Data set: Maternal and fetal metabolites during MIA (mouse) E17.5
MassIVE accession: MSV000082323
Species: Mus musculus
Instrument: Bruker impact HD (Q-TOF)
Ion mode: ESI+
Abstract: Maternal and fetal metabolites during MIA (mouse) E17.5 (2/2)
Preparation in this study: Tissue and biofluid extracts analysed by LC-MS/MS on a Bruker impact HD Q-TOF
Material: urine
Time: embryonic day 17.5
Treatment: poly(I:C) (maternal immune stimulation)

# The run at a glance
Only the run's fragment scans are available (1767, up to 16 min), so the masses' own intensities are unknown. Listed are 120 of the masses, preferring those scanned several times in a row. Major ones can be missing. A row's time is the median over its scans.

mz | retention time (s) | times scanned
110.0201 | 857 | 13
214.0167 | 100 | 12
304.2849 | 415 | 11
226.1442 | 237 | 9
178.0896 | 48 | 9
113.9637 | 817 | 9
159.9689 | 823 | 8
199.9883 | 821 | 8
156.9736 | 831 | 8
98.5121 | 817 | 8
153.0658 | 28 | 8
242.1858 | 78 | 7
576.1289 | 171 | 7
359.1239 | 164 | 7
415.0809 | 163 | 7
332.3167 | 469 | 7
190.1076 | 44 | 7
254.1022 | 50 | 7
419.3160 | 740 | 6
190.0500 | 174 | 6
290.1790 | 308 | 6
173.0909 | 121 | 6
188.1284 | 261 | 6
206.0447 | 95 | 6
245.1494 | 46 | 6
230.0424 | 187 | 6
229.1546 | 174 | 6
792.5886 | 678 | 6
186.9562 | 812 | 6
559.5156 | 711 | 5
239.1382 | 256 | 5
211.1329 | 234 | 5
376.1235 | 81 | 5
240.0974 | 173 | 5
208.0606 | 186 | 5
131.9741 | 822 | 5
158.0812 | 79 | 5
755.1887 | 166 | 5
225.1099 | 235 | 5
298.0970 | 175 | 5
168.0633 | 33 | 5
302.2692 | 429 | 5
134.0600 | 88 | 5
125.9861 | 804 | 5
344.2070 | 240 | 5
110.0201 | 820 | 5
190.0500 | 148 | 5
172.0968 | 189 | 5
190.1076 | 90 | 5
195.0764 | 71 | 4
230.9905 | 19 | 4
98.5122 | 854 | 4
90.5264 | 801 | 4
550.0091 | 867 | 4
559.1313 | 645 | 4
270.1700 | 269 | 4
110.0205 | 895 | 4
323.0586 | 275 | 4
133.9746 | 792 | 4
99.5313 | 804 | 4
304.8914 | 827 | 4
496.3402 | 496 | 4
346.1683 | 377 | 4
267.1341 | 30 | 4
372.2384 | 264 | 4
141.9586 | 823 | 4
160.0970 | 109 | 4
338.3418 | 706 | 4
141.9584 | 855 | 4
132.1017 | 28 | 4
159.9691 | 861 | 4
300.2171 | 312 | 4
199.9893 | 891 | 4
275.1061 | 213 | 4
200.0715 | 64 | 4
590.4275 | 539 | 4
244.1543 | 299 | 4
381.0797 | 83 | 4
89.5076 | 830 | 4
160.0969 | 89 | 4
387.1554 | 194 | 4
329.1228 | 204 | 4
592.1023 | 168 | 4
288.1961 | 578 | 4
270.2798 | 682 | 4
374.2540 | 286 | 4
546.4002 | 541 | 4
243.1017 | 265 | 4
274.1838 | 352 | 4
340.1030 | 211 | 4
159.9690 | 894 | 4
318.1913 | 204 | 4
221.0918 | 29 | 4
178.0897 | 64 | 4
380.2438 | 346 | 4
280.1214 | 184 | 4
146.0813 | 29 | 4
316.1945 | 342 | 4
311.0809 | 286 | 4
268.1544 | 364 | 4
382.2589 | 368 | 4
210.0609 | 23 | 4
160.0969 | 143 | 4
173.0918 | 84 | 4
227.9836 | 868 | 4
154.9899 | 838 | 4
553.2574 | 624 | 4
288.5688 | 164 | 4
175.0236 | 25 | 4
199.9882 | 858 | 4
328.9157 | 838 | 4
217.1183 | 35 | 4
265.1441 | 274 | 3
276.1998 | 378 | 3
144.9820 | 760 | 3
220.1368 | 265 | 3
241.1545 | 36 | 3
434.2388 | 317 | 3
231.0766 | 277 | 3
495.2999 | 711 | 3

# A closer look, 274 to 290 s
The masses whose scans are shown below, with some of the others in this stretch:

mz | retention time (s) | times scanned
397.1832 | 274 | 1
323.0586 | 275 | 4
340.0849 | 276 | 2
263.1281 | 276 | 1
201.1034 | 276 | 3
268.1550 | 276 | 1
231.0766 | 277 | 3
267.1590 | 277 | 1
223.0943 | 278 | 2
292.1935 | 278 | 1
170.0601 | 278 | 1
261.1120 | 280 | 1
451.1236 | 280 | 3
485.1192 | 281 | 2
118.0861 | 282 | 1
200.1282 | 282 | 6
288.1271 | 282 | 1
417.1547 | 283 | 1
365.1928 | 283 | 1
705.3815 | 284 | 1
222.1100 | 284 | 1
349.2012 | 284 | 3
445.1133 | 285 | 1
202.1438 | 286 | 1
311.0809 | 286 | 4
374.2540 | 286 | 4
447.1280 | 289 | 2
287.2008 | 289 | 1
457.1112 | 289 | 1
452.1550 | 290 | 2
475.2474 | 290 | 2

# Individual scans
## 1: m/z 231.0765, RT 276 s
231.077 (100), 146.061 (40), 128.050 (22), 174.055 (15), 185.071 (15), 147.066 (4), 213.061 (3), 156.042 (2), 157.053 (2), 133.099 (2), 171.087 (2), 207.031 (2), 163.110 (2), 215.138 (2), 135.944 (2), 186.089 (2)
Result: Likely formula C12H10N2O3 ([M+H]+, ion C12H11N2O3+). (p = 0.97). Likely class: Carboxylic acids and derivatives.
Assigned peaks:
128.050: C9H6N+ (C3H5NO3 lost)
146.061: C9H8NO+ (C3H3NO2 lost)
174.055: C10H8NO2+ (C2H3NO lost)
185.071: C11H9N2O+ (CH2O2 lost)
231.077: precursor
Ranked candidates for C12H10N2O3 [M+H]+:
0.48 2-(quinoline-2-carbonylamino)acetic acid, O=C(O)CNC(=O)c1ccc2ccccc2n1
0.04 2-(isoquinoline-1-carbonylamino)acetic acid, O=C(O)CNC(=O)c1nccc2ccccc12 (in silico)
0.48 something else

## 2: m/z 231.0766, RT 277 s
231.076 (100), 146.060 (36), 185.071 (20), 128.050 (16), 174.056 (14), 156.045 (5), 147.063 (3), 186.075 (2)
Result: Likely formula C12H10N2O3 ([M+H]+, ion C12H11N2O3+). (p = 0.97). Likely class: Carboxylic acids and derivatives.
Assigned peaks:
128.050: C9H6N+ (C3H5NO3 lost)
146.060: C9H8NO+ (C3H3NO2 lost)
156.045: C10H6NO+ (C2H5NO2 lost)
174.056: C10H8NO2+ (C2H3NO lost)
185.071: C11H9N2O+ (CH2O2 lost)
231.076: precursor
Ranked candidates for C12H10N2O3 [M+H]+:
0.48 2-(quinoline-2-carbonylamino)acetic acid, O=C(O)CNC(=O)c1ccc2ccccc2n1
0.04 2-(isoquinoline-1-carbonylamino)acetic acid, O=C(O)CNC(=O)c1nccc2ccccc12 (in silico)
0.48 something else

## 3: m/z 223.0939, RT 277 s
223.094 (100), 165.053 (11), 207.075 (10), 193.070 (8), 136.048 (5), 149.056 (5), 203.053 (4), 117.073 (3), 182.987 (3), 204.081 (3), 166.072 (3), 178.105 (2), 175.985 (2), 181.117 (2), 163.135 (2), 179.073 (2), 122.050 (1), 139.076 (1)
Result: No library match. Formula: undetermined.

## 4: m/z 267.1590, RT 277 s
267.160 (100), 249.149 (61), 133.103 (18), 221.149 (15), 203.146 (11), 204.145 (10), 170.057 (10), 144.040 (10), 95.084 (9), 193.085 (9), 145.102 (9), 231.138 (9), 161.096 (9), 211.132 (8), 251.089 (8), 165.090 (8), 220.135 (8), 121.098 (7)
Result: Likely formula C15H22O4 ([M+H]+, ion C15H23O4+). (p = 0.75).
Assigned peaks:
145.102: C11H13+ (C4H10O4 lost)
161.096: C11H13O+ (C4H10O3 lost)
165.090: C10H13O2+ (C5H10O2 lost)
193.085: C11H13O3+ (C4H10O lost)
211.132: C12H19O3+ (C3H4O lost)
231.138: C15H19O2+ (2 H2O lost)
249.149: C15H21O3+ (H2O lost)
267.160: precursor

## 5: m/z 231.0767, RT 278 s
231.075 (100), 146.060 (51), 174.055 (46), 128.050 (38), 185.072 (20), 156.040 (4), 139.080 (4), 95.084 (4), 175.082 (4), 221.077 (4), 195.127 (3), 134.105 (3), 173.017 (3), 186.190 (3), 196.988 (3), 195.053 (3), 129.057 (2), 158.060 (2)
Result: Likely formula C12H10N2O3 ([M+H]+, ion C12H11N2O3+). (p = 0.95). Likely class: Carboxylic acids and derivatives.
Assigned peaks:
128.050: C9H6N+ (C3H5NO3 lost)
146.060: C9H8NO+ (C3H3NO2 lost)
158.060: C10H8NO+ (C2H3NO2 lost)
174.055: C10H8NO2+ (C2H3NO lost)
185.072: C11H9N2O+ (CH2O2 lost)
231.075: precursor
Ranked candidates for C12H10N2O3 [M+H]+:
0.48 2-(quinoline-2-carbonylamino)acetic acid, O=C(O)CNC(=O)c1ccc2ccccc2n1
0.04 2-(isoquinoline-1-carbonylamino)acetic acid, O=C(O)CNC(=O)c1nccc2ccccc12 (in silico)
0.48 something else

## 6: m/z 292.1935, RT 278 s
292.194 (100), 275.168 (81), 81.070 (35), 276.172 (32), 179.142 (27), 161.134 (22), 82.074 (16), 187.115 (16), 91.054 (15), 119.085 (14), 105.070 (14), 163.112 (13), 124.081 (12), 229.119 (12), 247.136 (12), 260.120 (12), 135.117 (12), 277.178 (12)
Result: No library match. Formula: undetermined. Losses from the precursor: NH3 to 275.168, C2H7N to 247.136. Low-mass fragments fit 91.054 C7H7+, 81.070 C6H9+. Often a marker: 91.054 (benzyl or tropylium); isomers are possible.

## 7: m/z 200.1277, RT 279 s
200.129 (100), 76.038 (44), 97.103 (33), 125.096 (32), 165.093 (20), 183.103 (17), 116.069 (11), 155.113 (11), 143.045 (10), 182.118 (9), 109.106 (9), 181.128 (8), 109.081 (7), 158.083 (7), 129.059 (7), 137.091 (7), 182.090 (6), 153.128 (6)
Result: Ion formula C10H18NO3+; adduct and structure open. A better scan would help confirm this.

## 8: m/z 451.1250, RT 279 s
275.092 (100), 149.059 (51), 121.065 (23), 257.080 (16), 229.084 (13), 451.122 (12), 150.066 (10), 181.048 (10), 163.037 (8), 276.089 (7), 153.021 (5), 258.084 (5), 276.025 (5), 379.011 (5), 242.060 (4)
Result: Likely formula C21H22O11 ([M+H]+, ion C21H23O11+). (p = 0.95).
Assigned peaks:
121.065: C8H9O+
149.059: C9H9O2+
181.048: C9H9O4+
257.080: C15H13O4+ (C6H10O7 lost)
275.092: C15H15O5+ (C6H8O6 lost)
451.122: precursor

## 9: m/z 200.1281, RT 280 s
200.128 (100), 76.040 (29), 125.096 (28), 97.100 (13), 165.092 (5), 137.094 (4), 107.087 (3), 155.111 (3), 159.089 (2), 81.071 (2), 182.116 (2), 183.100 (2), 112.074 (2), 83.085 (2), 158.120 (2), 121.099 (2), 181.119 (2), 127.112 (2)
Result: Ion formula C10H18NO3+; adduct and structure open. (p = 1.00). Likely class: Carboxylic acids and derivatives.
Assigned peaks:
76.040: C2H6NO2+ (C8H12O lost)
81.071: C6H9+ (C4H9NO3 lost)
83.085: C6H11+ (C4H7NO3 lost)
97.100: C7H13+ (C3H5NO3 lost)
107.087: C8H11+ (C2H7NO3 lost)
125.096: C8H13O+ (C2H5NO2 lost)
127.112: C8H15O+ (C2H3NO2 lost)
165.092: C10H13O2+ (H2O + NH3 lost)
182.116: C10H16NO2+ (H2O lost)
183.100: C10H15O3+ (NH3 lost)
200.128: precursor

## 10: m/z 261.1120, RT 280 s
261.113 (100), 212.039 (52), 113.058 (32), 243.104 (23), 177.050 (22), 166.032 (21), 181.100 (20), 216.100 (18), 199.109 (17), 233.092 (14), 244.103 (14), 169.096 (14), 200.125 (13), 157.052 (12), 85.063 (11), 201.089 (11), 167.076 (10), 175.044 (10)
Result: Ion formula probably C15H17O4+. Some main peaks are unassigned, so the spectrum may be mixed.

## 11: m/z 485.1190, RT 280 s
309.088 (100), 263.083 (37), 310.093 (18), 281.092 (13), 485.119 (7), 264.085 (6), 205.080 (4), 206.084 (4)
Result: Likely formula C23H20N2O10 ([M+H]+, ion C23H21N2O10+). (p = 0.73).
Assigned peaks:
263.083: C16H11N2O2+
281.092: C16H13N2O3+
309.088: C17H13N2O4+ (C6H8O6 lost)
485.119: precursor
Ranked candidates for C23H20N2O10 [M+H]+:
0.13 O=C(OC1OC(C(=O)O)C(O)C(O)C1O)c1cc2c([nH]c3ccccc32)c(-c2ccc(CO)o2)n1 (in silico)
0.03 O=C(O)c1cc2c3ccccc3n(C3OC(C(=O)O)C(O)C(O)C3O)c2c(-c2ccc(CO)o2)n1 (in silico)
0.84 something else

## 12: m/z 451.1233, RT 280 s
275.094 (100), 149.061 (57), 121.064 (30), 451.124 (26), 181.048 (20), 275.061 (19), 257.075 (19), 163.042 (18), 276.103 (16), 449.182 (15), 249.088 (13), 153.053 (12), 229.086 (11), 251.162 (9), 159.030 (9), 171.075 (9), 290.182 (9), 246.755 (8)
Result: Ion formula C21H23O11+; adduct and structure open. (p = 0.96).
Assigned peaks:
121.064: C8H9O+
149.061: C9H9O2+
181.048: C9H9O4+
229.086: C14H13O3+
275.061: C7H15O11+ (C14H8 lost)
275.094: C15H15O5+ (C6H8O6 lost)
451.124: precursor

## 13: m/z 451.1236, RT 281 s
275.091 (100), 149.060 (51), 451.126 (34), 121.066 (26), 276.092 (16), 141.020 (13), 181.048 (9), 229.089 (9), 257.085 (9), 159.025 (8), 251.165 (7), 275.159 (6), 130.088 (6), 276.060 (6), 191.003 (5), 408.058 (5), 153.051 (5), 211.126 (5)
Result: Ion formula C21H23O11+; adduct and structure open. A better scan would help confirm this. (p = 0.94).
Assigned peaks:
121.066: C8H9O+
149.060: C9H9O2+
181.048: C9H9O4+
275.091: C15H15O5+ (C6H8O6 lost)
451.126: precursor

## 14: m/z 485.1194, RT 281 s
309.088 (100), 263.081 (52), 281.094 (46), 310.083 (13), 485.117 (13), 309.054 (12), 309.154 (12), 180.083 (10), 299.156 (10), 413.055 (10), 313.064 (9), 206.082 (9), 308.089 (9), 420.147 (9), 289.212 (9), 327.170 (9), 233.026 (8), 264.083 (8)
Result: Likely formula C23H20N2O10 ([M+H]+, ion C23H21N2O10+). A better scan would help confirm this. (p = 0.71).
Assigned peaks:
206.082: C11H12NO3+
233.026: C3H9N2O10+
263.081: C16H11N2O2+
309.088: C17H13N2O4+ (C6H8O6 lost)
485.117: precursor

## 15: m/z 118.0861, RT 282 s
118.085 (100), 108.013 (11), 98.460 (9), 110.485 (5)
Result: Ion formula C5H12NO2+; adduct and structure open. A better scan would help confirm this.

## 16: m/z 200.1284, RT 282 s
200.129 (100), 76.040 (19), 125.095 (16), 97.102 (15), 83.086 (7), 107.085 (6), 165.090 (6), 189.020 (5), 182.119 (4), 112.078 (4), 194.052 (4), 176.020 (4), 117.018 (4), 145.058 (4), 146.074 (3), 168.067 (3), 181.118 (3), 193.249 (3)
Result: Likely formula C10H17NO3 ([M+H]+, ion C10H18NO3+). (p = 0.82).
Assigned peaks:
76.040: C2H6NO2+ (C8H12O lost)
83.086: C6H11+ (C4H7NO3 lost)
97.102: C7H13+ (C3H5NO3 lost)
107.085: C8H11+ (C2H7NO3 lost)
125.095: C8H13O+ (C2H5NO2 lost)
165.090: C10H13O2+ (H2O + NH3 lost)
200.129: precursor

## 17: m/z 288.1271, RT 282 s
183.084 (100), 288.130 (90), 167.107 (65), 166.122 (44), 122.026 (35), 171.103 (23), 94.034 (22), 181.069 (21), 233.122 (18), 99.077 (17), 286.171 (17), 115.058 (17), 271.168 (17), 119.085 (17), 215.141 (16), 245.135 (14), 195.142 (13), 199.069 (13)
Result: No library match. Tentative formulas, best first: C13H22NO4S+ 0.22.

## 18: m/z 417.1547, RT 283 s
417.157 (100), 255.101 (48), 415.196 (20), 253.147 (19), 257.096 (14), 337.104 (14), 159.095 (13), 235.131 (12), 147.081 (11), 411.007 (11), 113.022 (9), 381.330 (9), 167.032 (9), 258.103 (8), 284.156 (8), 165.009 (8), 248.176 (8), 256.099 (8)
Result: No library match. Formula: undetermined. Losses from the precursor: C6H10O5 to 255.101.

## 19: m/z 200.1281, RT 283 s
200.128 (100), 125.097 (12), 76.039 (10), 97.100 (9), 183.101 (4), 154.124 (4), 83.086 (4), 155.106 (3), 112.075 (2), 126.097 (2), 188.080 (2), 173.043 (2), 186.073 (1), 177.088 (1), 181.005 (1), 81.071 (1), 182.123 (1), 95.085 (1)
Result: Ion formula C10H18NO3+; adduct and structure open. (p = 1.00). Likely class: Carboxylic acids and derivatives.
Assigned peaks:
76.039: C2H6NO2+ (C8H12O lost)
81.071: C6H9+ (C4H9NO3 lost)
83.086: C6H11+ (C4H7NO3 lost)
95.085: C7H11+ (C3H7NO3 lost)
97.100: C7H13+ (C3H5NO3 lost)
112.075: C6H10NO+ (C4H8O2 lost)
125.097: C8H13O+ (C2H5NO2 lost)
154.124: C9H16NO+ (CH2O2 lost)
155.106: C9H15O2+ (CH3NO lost)
183.101: C10H15O3+ (NH3 lost)
200.128: precursor

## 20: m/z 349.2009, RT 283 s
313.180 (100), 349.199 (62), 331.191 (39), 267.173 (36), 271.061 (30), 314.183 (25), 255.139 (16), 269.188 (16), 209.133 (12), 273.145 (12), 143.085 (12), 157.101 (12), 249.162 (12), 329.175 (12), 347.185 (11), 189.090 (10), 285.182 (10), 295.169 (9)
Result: Likely formula C20H28O5 ([M+H]+, ion C20H29O5+). (p = 0.83).
Assigned peaks:
143.085: C11H11+
157.101: C12H13+ (C8H16O5 lost)
189.090: C12H13O2+ (C8H16O3 lost)
249.162: C19H21+
255.139: C17H19O2+
267.173: C19H23O+
295.169: C20H23O2+ (3 H2O lost)
313.180: C20H25O3+ (2 H2O lost)
331.191: C20H27O4+ (H2O lost)
349.199: precursor

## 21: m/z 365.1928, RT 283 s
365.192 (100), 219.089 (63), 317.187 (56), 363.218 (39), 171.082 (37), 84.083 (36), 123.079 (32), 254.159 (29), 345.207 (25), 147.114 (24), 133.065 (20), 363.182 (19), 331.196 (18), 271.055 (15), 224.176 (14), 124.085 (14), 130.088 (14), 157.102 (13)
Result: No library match. Formula: undetermined. Losses from the precursor: CH4S to 317.187. Low-mass fragments fit 157.102 C12H13+, 130.088 C6H12NO2+.

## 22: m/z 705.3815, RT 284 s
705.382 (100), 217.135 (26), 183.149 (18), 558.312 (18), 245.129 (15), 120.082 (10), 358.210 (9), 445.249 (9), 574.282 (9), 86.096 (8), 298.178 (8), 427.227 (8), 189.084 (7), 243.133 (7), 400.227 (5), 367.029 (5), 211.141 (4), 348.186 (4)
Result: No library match. Formula: undetermined. Low-mass fragments fit 120.082 C8H10N+, 86.096 C5H12N+. Often a marker: 120.082 (phenylalanine immonium), 86.096 (leucine or isoleucine immonium); isomers are possible.

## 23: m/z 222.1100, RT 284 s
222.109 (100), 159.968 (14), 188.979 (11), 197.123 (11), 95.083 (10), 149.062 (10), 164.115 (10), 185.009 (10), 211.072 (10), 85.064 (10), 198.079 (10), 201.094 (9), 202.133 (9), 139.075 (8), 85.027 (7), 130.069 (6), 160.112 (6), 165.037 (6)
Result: Elutes with scan 16, and the two masses fit one molecule, C10H17NO3, as [M+H]+ there and [M+Na]+ here. That would make the ion C10H17NNaO3+.

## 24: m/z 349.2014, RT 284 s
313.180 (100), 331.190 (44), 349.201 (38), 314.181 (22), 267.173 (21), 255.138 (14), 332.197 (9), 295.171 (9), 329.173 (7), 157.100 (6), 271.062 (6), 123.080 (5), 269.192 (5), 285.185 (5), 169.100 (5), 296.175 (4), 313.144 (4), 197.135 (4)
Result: Ion formula C20H29O5+; adduct and structure open. (p = 0.99).
Assigned peaks:
123.080: C8H11O+
157.100: C12H13+ (C8H16O5 lost)
169.100: C13H13+ (C7H16O5 lost)
255.138: C17H19O2+
267.173: C19H23O+
285.185: C19H25O2+ (CH2O2 + H2O lost)
295.171: C20H23O2+ (3 H2O lost)
313.180: C20H25O3+ (2 H2O lost)
331.190: C20H27O4+ (H2O lost)
349.201: precursor

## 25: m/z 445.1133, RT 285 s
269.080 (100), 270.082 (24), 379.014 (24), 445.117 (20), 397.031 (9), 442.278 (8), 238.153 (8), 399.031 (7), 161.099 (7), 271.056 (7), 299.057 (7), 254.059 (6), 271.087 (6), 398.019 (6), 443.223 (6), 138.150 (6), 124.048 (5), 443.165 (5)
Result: Ion formula probably C22H21O10+. (p = 0.64).
Assigned peaks:
269.080: C16H13O4+ (C6H8O6 lost)
299.057: C16H11O6+ (C6H10O4 lost)
445.117: precursor
Ranked candidates for C22H20O10 [M+H]+:
0.08 Formononetin 7-O-glucuronide, COc1ccc(-c2coc3cc(OC4OC(C(=O)O)C(O)C(O)C4O)ccc3c2=O)cc1
0.07 COc1cc2c(=O)c(-c3ccccc3)coc2cc1OC1OC(C(=O)O)C(O)C(O)C1O
0.05 COc1ccc2c(=O)c(-c3ccccc3)coc2c1OC1OC(C(=O)O)C(O)C(O)C1O
0.80 something else

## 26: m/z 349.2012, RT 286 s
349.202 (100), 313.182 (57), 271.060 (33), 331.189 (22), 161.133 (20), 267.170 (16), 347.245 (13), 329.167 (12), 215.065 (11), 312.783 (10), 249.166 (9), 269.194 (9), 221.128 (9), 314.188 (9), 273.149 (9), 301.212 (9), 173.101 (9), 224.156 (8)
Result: Likely formula C20H28O5 ([M+H]+, ion C20H29O5+).

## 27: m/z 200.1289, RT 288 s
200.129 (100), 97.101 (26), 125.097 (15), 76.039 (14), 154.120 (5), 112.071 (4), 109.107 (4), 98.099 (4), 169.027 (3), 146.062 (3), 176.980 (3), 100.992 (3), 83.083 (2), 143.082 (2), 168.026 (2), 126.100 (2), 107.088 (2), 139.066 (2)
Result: Likely formula C10H17NO3 ([M+H]+, ion C10H18NO3+). (p = 0.86). Likely class: Carboxylic acids and derivatives.
Assigned peaks:
76.039: C2H6NO2+ (C8H12O lost)
97.101: C7H13+ (C3H5NO3 lost)
125.097: C8H13O+ (C2H5NO2 lost)
200.129: precursor

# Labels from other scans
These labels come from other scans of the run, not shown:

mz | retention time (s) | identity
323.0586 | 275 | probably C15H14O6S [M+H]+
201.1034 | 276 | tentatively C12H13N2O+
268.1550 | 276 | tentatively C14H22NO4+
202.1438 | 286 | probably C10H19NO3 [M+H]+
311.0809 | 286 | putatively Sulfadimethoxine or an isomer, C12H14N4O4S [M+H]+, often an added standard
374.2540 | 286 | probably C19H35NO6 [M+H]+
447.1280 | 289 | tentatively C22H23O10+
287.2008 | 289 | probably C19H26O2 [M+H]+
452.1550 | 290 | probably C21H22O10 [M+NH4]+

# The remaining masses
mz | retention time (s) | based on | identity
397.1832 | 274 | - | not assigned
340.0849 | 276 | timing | probably [M+NH4]+ of the molecule that gives 323.0586 (C15H14O6S)
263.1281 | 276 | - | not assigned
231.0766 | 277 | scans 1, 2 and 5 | probably C12H10N2O3 [M+H]+
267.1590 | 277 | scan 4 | probably C15H22O4 [M+H]+
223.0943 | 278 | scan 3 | not assigned
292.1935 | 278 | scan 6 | not assigned
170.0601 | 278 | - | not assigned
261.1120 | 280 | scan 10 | tentatively C15H17O4+ (the spectrum may be mixed)
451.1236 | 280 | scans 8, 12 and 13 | probably C21H22O11 [M+H]+
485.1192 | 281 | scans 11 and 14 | probably C23H20N2O10 [M+H]+
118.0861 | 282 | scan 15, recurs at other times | probably C5H12NO2+ (perhaps background, or a peak's tail)
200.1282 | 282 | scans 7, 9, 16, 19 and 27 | probably C10H17NO3 [M+H]+
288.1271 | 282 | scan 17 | not assigned
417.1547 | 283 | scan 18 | not assigned
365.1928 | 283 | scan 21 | not assigned
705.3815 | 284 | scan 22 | not assigned
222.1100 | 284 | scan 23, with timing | probably [M+Na]+ of the molecule that gives 200.1282 (C10H17NO3)
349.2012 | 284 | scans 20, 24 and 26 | probably C20H28O5 [M+H]+
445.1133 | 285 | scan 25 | tentatively C22H21O10+
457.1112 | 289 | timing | probably [M+Na]+ of the molecule that gives 452.1550 (C21H22O10)
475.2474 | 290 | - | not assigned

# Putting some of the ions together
- At 275 s, 2 masses probably come from one molecule, C15H14O6S: 323.0586 [M+H]+ and 340.0849 [M+NH4]+.
- At 282 s, 2 masses probably come from one molecule, C10H17NO3: 200.1282 [M+H]+ and 222.1100 [M+Na]+.
- At 290 s, 2 masses probably come from one molecule, C21H22O10: 452.1550 [M+NH4]+ and 457.1112 [M+Na]+.